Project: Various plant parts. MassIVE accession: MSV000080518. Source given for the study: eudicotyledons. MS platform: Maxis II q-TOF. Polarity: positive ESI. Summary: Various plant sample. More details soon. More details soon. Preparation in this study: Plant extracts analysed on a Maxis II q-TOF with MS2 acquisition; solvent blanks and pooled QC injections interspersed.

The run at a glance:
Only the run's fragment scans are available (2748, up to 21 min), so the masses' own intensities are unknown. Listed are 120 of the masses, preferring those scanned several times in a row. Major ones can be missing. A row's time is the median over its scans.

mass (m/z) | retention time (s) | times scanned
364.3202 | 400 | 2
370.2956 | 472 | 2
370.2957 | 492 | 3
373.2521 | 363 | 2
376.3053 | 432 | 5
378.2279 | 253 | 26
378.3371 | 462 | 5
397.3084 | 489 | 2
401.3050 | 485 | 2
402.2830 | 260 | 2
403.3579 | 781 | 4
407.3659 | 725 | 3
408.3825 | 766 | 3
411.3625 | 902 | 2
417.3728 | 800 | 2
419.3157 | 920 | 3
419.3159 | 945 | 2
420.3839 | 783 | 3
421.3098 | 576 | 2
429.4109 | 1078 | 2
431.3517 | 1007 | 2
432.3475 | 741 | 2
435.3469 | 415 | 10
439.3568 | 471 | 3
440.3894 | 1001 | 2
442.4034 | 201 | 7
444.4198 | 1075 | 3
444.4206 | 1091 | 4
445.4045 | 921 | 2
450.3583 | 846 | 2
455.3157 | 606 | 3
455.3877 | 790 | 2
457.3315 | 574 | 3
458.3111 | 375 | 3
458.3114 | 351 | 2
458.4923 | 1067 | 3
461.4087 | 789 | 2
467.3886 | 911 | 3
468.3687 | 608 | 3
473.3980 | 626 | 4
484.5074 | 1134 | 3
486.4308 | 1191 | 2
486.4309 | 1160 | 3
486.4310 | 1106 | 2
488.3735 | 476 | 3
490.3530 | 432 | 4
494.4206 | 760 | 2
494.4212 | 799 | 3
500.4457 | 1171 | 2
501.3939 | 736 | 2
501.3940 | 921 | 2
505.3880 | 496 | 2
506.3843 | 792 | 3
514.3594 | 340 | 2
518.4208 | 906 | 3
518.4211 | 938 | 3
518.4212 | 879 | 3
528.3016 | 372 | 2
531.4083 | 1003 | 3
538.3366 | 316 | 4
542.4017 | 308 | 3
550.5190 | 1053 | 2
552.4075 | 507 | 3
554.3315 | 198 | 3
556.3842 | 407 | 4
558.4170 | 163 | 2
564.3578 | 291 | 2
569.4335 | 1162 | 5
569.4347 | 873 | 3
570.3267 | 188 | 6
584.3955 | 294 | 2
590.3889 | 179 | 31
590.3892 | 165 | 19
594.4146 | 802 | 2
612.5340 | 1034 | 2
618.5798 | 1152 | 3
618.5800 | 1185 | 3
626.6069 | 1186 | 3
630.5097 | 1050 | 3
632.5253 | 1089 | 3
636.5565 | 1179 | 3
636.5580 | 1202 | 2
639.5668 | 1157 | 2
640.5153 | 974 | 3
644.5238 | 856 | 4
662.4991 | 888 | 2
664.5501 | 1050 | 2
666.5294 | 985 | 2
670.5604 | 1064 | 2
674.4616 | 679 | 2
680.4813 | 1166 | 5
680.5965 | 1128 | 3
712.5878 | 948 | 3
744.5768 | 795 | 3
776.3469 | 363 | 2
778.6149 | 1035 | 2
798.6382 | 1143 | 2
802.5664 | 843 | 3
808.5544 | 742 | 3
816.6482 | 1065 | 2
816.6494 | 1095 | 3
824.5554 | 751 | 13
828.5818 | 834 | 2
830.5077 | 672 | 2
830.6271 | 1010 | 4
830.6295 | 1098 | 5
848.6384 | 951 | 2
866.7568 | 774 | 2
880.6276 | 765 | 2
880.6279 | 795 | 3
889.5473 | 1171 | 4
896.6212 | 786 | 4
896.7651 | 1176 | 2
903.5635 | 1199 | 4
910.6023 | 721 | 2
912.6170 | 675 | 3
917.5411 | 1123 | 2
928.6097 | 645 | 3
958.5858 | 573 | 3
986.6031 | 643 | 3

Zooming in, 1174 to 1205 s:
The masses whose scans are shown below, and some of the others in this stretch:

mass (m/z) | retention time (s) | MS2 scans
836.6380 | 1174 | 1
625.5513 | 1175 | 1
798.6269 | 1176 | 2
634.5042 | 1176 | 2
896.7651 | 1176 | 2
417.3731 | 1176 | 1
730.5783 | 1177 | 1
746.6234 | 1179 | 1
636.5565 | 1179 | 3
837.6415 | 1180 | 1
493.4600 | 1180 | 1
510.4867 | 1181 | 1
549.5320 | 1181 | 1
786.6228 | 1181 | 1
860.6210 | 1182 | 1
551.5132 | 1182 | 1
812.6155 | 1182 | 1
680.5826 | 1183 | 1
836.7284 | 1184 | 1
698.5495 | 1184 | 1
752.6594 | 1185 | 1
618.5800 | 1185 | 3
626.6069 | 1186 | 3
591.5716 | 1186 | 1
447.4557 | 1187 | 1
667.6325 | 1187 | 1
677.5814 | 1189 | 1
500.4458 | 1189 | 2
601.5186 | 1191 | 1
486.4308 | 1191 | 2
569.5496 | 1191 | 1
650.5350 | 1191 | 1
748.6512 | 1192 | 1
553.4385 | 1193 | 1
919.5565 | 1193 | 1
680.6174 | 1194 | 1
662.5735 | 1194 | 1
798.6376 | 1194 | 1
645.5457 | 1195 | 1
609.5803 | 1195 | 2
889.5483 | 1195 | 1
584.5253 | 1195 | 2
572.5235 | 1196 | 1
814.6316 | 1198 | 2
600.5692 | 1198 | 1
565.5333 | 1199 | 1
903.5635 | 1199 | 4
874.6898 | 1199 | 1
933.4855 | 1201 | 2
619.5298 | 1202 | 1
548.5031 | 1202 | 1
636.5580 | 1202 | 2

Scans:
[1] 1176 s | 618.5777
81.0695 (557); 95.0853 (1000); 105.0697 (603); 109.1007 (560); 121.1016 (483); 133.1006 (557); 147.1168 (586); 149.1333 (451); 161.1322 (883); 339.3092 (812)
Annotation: By mass alone: 109.1007 C8H13+, 105.0697 C8H9+, 95.0853 C7H11+, 81.0695 C6H9+. Formula: undetermined. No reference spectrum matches.

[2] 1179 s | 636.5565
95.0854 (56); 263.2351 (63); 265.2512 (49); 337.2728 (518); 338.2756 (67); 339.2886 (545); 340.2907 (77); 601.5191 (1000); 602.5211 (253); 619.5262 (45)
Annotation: Level 3: DG 18:1_18:2 | C39H70O5 | [M+NH4]+.
Assigned peaks: 95.0854 C7H11+; 337.2728 C21H37O3+; 339.2886 C21H39O3+; 601.5191 C39H69O4+ loss of H2O + NH3

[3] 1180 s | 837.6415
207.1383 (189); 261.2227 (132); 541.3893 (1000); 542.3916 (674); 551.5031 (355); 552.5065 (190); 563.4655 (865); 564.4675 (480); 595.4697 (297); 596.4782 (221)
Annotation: Formula: undetermined. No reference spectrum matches.

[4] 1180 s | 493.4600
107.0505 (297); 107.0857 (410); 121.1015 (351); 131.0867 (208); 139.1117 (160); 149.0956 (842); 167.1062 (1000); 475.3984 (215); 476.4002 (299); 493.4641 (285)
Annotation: Ion formula probably C32H61O3+. Another ion of the same compound would help confirm this.
Assigned peaks: 107.0857 C8H11+; 139.1117 C9H15O+; 149.0956 C10H13O+; 167.1062 C10H15O2+; 493.4641 C32H61O3+ precursor

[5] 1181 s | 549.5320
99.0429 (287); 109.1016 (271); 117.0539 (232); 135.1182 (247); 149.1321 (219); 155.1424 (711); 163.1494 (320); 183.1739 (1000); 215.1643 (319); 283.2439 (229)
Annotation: By mass alone: 117.0539 C5H9O3+, 109.1016 C8H13+. Formula: undetermined. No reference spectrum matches.

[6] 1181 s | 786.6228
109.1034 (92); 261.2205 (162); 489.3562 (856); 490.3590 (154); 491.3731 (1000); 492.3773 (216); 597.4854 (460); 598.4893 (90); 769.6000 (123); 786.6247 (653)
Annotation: Formula: undetermined. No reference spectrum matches.

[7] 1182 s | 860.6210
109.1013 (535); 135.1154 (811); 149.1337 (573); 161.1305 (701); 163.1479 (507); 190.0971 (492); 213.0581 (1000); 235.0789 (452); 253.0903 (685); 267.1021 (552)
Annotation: By mass alone: 109.1013 C8H13+. Formula: undetermined. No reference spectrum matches.

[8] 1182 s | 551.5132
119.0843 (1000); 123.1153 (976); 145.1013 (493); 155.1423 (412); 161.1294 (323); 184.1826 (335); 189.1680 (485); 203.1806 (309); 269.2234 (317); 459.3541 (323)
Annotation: Ion formula probably C34H67N2O3+. Another ion of the same compound would help confirm this.

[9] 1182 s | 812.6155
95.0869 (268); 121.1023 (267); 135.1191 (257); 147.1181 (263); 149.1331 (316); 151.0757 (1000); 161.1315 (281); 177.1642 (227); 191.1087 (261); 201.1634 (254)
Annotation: By mass alone: 151.0757 C9H11O2+. Formula: undetermined. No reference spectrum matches.

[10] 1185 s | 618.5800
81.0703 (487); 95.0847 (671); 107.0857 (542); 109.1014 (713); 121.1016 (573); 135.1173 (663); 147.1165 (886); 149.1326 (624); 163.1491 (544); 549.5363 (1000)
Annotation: By mass alone: 109.1014 C8H13+, 107.0857 C8H11+, 81.0703 C6H9+. Formula: undetermined. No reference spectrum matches.

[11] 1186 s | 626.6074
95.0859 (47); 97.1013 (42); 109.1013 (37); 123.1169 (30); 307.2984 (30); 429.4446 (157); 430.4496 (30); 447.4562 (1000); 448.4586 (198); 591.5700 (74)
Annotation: Ion formula probably C39H80NO4+. Another ion of the same compound would help confirm this. Much of the strong signal is not assigned to this ion.

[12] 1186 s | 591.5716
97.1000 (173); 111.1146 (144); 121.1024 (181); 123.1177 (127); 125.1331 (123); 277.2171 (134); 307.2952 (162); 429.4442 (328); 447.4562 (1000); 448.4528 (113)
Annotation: Ion formula probably C39H75O3+.
Assigned peaks: 125.1331 C9H17+; 277.2171 C18H29O2+; 429.4442 C31H57+; 447.4562 C31H59O+

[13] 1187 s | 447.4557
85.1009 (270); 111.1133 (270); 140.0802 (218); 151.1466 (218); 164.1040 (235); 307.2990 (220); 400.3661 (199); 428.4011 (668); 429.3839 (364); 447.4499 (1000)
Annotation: By mass alone: 85.1009 C6H13+. Formula: undetermined. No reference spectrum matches.

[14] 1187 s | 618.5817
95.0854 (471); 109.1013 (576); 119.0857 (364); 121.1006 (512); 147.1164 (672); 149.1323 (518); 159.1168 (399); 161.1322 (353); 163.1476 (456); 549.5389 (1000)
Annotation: Candidate ion formulas, none certain: C40H76NO3+, score 0.85. Assuming C40H76NO3+: assigned product ions: 119.0857 C9H11+, 109.1013 C8H13+, 95.0854 C7H11+. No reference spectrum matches.

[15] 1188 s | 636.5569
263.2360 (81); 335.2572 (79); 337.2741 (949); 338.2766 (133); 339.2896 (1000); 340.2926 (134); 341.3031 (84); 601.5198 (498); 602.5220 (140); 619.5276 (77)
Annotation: DG 18:1_18:2, C39H70O5, [M+NH4]+; diacylglycerol by its class-specific fragments.
Assigned peaks: 263.2360 C18H31O+; 335.2572 C21H35O3+; 337.2741 C21H37O3+; 339.2896 C21H39O3+; 601.5198 C39H69O4+ loss of H2O + NH3; 619.5276 C39H71O5+ loss of NH3

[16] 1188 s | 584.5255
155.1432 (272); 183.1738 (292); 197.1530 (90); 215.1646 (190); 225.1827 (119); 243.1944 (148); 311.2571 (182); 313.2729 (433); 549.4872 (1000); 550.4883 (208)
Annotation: Fragments are those of a diacylglycerol. Mass fits DG 32:1, C35H66O5, as [M+NH4]+.
Assigned peaks: 155.1432 C10H19O+; 183.1738 C12H23O+; 197.1530 C12H21O2+; 215.1646 C12H23O3+; 243.1944 C14H27O3+; 311.2571 C19H35O3+; 313.2729 C19H37O3+; 549.4872 C35H65O4+ loss of H2O + NH3

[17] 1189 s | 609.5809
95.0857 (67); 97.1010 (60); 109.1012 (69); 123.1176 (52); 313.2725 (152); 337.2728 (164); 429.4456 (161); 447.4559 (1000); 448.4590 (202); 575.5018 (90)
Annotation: Ion formula probably C39H77O4+.
Assigned peaks: 95.0857 C7H11+; 97.1010 C7H13+; 109.1012 C8H13+; 313.2725 C19H37O3+; 447.4559 C31H59O+

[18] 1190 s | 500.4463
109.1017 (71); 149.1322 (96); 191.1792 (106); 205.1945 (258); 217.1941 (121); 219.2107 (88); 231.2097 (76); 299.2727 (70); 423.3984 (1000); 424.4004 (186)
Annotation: Likely formula C33H54O2 ([M+NH4]+, ion C33H58NO2+).
Assigned peaks: 109.1017 C8H13+; 191.1792 C14H23+; 205.1945 C15H25+; 217.1941 C16H25+; 219.2107 C16H27+; 231.2097 C17H27+; 299.2727 C22H35+; 423.3984 C31H51+ loss of C2H7NO2

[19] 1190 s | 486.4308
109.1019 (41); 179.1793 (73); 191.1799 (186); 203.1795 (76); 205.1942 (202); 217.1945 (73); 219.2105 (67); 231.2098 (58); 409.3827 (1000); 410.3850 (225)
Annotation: Likely formula C32H52O2 ([M+NH4]+, ion C32H56NO2+). Class: Prenol lipids.
Ranked candidates for C32H52O2 [M+NH4]+: lupeol acetate, C=C(C)C1CCC2(C)CCC3(C)C(CCC4C5(C)CCC(OC(C)=O)C(C)(C)C5CCC43C)C12: 0.19; taraxasterol acetate, C=C1CCC2(C)CCC3(C)C(CCC4C5(C)CCC(OC(C)=O)C(C)(C)C5CCC43C)C2C1C: 0.12; Germanicol acetate, CC(=O)OC1CCC2(C)C(CCC3(C)C2CCC2C4=CC(C)(C)CCC4(C)CCC23C)C1(C)C: 0.09; not listed: 0.60
Assigned peaks: 109.1019 C8H13+; 179.1793 C13H23+; 191.1799 C14H23+; 205.1942 C15H25+; 217.1945 C16H25+; 219.2105 C16H27+; 231.2098 C17H27+; 409.3827 C30H49+ loss of C2H7NO2

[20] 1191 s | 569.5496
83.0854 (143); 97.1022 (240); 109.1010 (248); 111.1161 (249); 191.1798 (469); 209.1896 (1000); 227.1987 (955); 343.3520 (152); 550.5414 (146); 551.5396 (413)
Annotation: The ion is C36H73O4+.
Assigned peaks: 83.0854 C6H11+; 109.1010 C8H13+; 111.1161 C8H15+; 191.1798 C14H23+; 209.1896 C14H25O+; 551.5396 C36H71O3+ loss of H2O

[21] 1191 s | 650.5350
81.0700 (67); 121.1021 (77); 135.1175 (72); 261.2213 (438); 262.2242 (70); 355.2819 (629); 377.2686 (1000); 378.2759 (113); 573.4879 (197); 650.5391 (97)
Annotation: Likely formula C39H68O6 ([M+NH4]+, ion C39H72NO6+). Class: Glycerolipids.
Assigned peaks: 81.0700 C6H9+; 261.2213 C18H29O+; 377.2686 C23H37O4+; 378.2759 C23H38O4+•; 573.4879 C37H65O4+ loss of C2H7NO2; 650.5391 C39H72NO6+ precursor

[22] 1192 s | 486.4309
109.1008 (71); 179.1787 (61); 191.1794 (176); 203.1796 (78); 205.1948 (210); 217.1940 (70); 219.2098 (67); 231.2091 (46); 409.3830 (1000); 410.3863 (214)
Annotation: Likely formula C32H52O2 ([M+NH4]+, ion C32H56NO2+). Class: Prenol lipids.
Ranked candidates for C32H52O2 [M+NH4]+: lupeol acetate, C=C(C)C1CCC2(C)CCC3(C)C(CCC4C5(C)CCC(OC(C)=O)C(C)(C)C5CCC43C)C12: 0.19; taraxasterol acetate, C=C1CCC2(C)CCC3(C)C(CCC4C5(C)CCC(OC(C)=O)C(C)(C)C5CCC43C)C2C1C: 0.12; Germanicol acetate, CC(=O)OC1CCC2(C)C(CCC3(C)C2CCC2C4=CC(C)(C)CCC4(C)CCC23C)C1(C)C: 0.09; not listed: 0.60
Assigned peaks: 109.1008 C8H13+; 179.1787 C13H23+; 191.1794 C14H23+; 205.1948 C15H25+; 217.1940 C16H25+; 219.2098 C16H27+; 409.3830 C30H49+ loss of C2H7NO2

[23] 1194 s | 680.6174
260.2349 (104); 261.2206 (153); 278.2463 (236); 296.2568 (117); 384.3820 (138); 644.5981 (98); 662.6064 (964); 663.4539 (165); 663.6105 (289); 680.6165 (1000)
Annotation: Likely formula C42H81NO5 ([M+H]+, ion C42H82NO5+).
Assigned peaks: 261.2206 C18H29O+; 384.3820 C24H50NO2+; 644.5981 C42H78NO3+ loss of 2 H2O; 662.6064 C42H80NO4+ loss of H2O; 680.6165 C42H82NO5+ precursor

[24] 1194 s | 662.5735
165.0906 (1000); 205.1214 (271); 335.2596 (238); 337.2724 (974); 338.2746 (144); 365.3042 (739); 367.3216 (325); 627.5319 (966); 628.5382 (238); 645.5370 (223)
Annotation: The ion is C41H76NO5+. Class: Glycerolipids.
Assigned peaks: 165.0906 C10H13O2+; 205.1214 C13H17O2+; 335.2596 C24H33N+•; 337.2724 C21H37O3+; 365.3042 C23H41O3+; 367.3216 C23H43O3+; 627.5319 C41H71O4+ loss of H2O + NH3

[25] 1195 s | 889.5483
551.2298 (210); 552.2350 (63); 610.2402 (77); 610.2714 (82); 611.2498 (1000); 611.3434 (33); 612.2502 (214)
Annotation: Likely formula C54H72N4O7 ([M+H]+, ion C54H73N4O7+). Class: Tetrapyrroles and derivatives.
Assigned peaks: 551.2298 C32H31N4O5+; 611.2498 C34H35N4O7+

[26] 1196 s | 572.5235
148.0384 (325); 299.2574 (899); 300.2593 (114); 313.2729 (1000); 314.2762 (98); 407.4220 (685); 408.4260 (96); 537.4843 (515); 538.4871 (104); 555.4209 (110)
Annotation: DG 15:0_16:0, C34H66O5, [M+NH4]+; diacylglycerol by its class-specific fragments.
Assigned peaks: 299.2574 C18H35O3+; 313.2729 C19H37O3+

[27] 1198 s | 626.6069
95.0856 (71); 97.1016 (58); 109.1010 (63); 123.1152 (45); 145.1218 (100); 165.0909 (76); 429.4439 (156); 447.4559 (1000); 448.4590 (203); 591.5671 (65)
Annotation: By mass alone: 109.1010 C8H13+, 97.1016 C7H13+, 95.0856 C7H11+. Candidate ion formulas, none certain: C39H80NO4+, score 0.18. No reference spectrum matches.

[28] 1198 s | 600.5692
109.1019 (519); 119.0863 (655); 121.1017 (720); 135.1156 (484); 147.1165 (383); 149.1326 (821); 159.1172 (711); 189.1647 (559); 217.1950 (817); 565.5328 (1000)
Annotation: Losses from the precursor: H2O + NH3 to 565.5328. By mass alone: 109.1019 C8H13+. Candidate ion formulas, none certain: C40H74NO2+, score 0.40. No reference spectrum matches.

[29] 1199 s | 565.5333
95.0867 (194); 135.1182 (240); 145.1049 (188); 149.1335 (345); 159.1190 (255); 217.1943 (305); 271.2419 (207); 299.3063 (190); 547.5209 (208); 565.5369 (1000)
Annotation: Formula: undetermined. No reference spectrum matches.

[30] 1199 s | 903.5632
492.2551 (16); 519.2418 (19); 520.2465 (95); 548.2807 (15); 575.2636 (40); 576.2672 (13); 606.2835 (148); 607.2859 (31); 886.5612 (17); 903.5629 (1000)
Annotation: Ion formula probably C55H75N4O7+. This spectrum alone may not be enough to confirm it.
Assigned peaks: 519.2418 C34H33NO4+•; 548.2807 C36H38NO4+; 575.2636 C35H35N4O4+; 606.2835 C38H40NO6+; 886.5612 C55H74N4O6+•; 903.5629 C55H75N4O7+ precursor

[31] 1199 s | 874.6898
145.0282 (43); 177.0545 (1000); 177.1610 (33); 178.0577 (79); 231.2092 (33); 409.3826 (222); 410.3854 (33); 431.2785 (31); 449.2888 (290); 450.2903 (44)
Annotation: Likely formula C56H88O6 ([M+NH4]+, ion C56H92NO6+). Class: Prenol lipids.
Assigned peaks: 145.0282 C9H5O2+; 177.0545 C10H9O3+; 409.3826 C30H49+; 449.2888 C26H41O6+

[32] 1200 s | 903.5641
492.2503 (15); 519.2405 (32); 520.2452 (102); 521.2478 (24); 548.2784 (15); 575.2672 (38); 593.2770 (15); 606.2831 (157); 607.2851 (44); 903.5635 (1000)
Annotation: Ion formula probably C55H75N4O7+. This spectrum alone may not be enough to confirm it.
Assigned peaks: 492.2503 C28H34N3O5+; 520.2452 C29H34N3O6+; 548.2784 C36H38NO4+; 593.2770 C35H37N4O5+; 606.2831 C38H40NO6+; 903.5635 C55H75N4O7+ precursor

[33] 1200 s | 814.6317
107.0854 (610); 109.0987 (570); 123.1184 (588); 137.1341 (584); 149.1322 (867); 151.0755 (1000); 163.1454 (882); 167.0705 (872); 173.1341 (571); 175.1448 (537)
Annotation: Ion formula probably C46H89NO8P+.

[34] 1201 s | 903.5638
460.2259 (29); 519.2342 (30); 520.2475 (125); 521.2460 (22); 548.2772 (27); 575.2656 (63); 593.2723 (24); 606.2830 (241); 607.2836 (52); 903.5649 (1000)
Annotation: Ion formula probably C55H75N4O7+. This spectrum alone may not be enough to confirm it.
Assigned peaks: 460.2259 C32H30NO2+; 519.2342 C29H33N3O6+•; 520.2475 C34H34NO4+; 575.2656 C35H35N4O4+; 606.2830 C38H40NO6+; 903.5649 C55H75N4O7+ precursor

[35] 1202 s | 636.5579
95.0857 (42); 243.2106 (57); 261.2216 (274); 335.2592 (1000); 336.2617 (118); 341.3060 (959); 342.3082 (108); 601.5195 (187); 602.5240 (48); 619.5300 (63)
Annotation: The fragments point to diacylglycerol: DG 18:0_18:3, C39H70O5, [M+NH4]+.
Assigned peaks: 95.0857 C7H11+; 243.2106 C18H27+; 261.2216 C18H29O+; 335.2592 C21H35O3+; 341.3060 C21H41O3+; 601.5195 C39H69O4+ loss of H2O + NH3; 619.5300 C39H71O5+ loss of NH3

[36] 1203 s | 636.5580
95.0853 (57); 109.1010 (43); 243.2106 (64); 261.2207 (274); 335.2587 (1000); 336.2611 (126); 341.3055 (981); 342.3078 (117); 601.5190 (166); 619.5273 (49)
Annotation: [M+NH4]+ of DG 18:0_18:3, C39H70O5 (rule-based lipid annotation).
Assigned peaks: 95.0853 C7H11+; 109.1010 C8H13+; 243.2106 C18H27+; 261.2207 C18H29O+; 335.2587 C21H35O3+; 341.3055 C21H41O3+; 601.5190 C39H69O4+ loss of H2O + NH3; 619.5273 C39H71O5+ loss of NH3

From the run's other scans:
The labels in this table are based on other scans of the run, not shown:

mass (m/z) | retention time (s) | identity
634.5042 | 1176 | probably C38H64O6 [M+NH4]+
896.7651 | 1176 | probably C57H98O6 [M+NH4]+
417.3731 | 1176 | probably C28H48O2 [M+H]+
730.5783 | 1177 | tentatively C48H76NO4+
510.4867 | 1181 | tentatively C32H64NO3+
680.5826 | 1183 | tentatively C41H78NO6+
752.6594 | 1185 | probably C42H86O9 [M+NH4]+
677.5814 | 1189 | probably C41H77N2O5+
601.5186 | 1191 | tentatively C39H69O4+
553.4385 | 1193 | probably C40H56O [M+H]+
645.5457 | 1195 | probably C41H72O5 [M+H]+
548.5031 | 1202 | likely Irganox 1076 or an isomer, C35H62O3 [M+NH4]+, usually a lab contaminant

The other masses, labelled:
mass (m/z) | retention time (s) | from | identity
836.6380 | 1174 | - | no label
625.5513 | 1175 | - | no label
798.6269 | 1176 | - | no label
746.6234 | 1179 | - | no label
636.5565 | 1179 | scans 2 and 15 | DG 18:1_18:2, C39H70O5 [M+NH4]+
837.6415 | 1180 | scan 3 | no label
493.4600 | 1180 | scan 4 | tentatively C32H61O3+
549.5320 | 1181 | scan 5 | no label
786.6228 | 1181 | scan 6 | no label
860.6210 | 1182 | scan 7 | no label
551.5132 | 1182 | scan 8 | tentatively C34H67N2O3+
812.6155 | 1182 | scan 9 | no label
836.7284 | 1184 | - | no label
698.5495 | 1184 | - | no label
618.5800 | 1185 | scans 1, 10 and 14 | no label
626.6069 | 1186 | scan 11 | tentatively C39H80NO4+ (the spectrum may be mixed)
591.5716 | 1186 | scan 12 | tentatively C39H75O3+
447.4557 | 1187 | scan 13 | no label
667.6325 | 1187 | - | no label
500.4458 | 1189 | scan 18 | probably C33H54O2 [M+NH4]+
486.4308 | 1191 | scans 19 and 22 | probably C32H52O2 [M+NH4]+
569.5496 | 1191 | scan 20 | C36H73O4+
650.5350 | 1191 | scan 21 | probably C39H68O6 [M+NH4]+
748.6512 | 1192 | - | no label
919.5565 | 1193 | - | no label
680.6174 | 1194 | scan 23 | probably C42H81NO5 [M+H]+
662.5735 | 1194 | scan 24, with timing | probably [M+NH4]+ of the molecule that gives 645.5457 (C41H72O5)
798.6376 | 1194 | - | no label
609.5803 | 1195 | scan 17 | tentatively C39H77O4+
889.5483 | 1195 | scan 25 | probably C54H72N4O7 [M+H]+
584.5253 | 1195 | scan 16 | DG 32:1, C35H66O5 [M+NH4]+
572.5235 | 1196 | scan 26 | DG 15:0_16:0, C34H66O5 [M+NH4]+
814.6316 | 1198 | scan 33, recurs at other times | tentatively C46H89NO8P+ (perhaps background, or a peak's tail)
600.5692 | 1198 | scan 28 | no label
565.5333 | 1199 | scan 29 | no label
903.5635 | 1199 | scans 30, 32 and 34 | tentatively C55H75N4O7+
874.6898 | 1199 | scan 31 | probably C56H88O6 [M+NH4]+
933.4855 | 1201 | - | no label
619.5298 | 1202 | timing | probably [M+H]+ of the molecule that gives 636.5580 (DG 18:0_18:3)
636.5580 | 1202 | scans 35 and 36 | DG 18:0_18:3, C39H70O5 [M+NH4]+

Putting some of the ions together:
- At 1195 s, 2 masses probably come from one molecule, C41H72O5: 645.5457 [M+H]+ and 662.5735 [M+NH4]+.
- At 1202 s, 2 masses probably come from one molecule, DG 18:0_18:3 (C39H70O5): 636.5580 [M+NH4]+ and 619.5298 [M+H]+.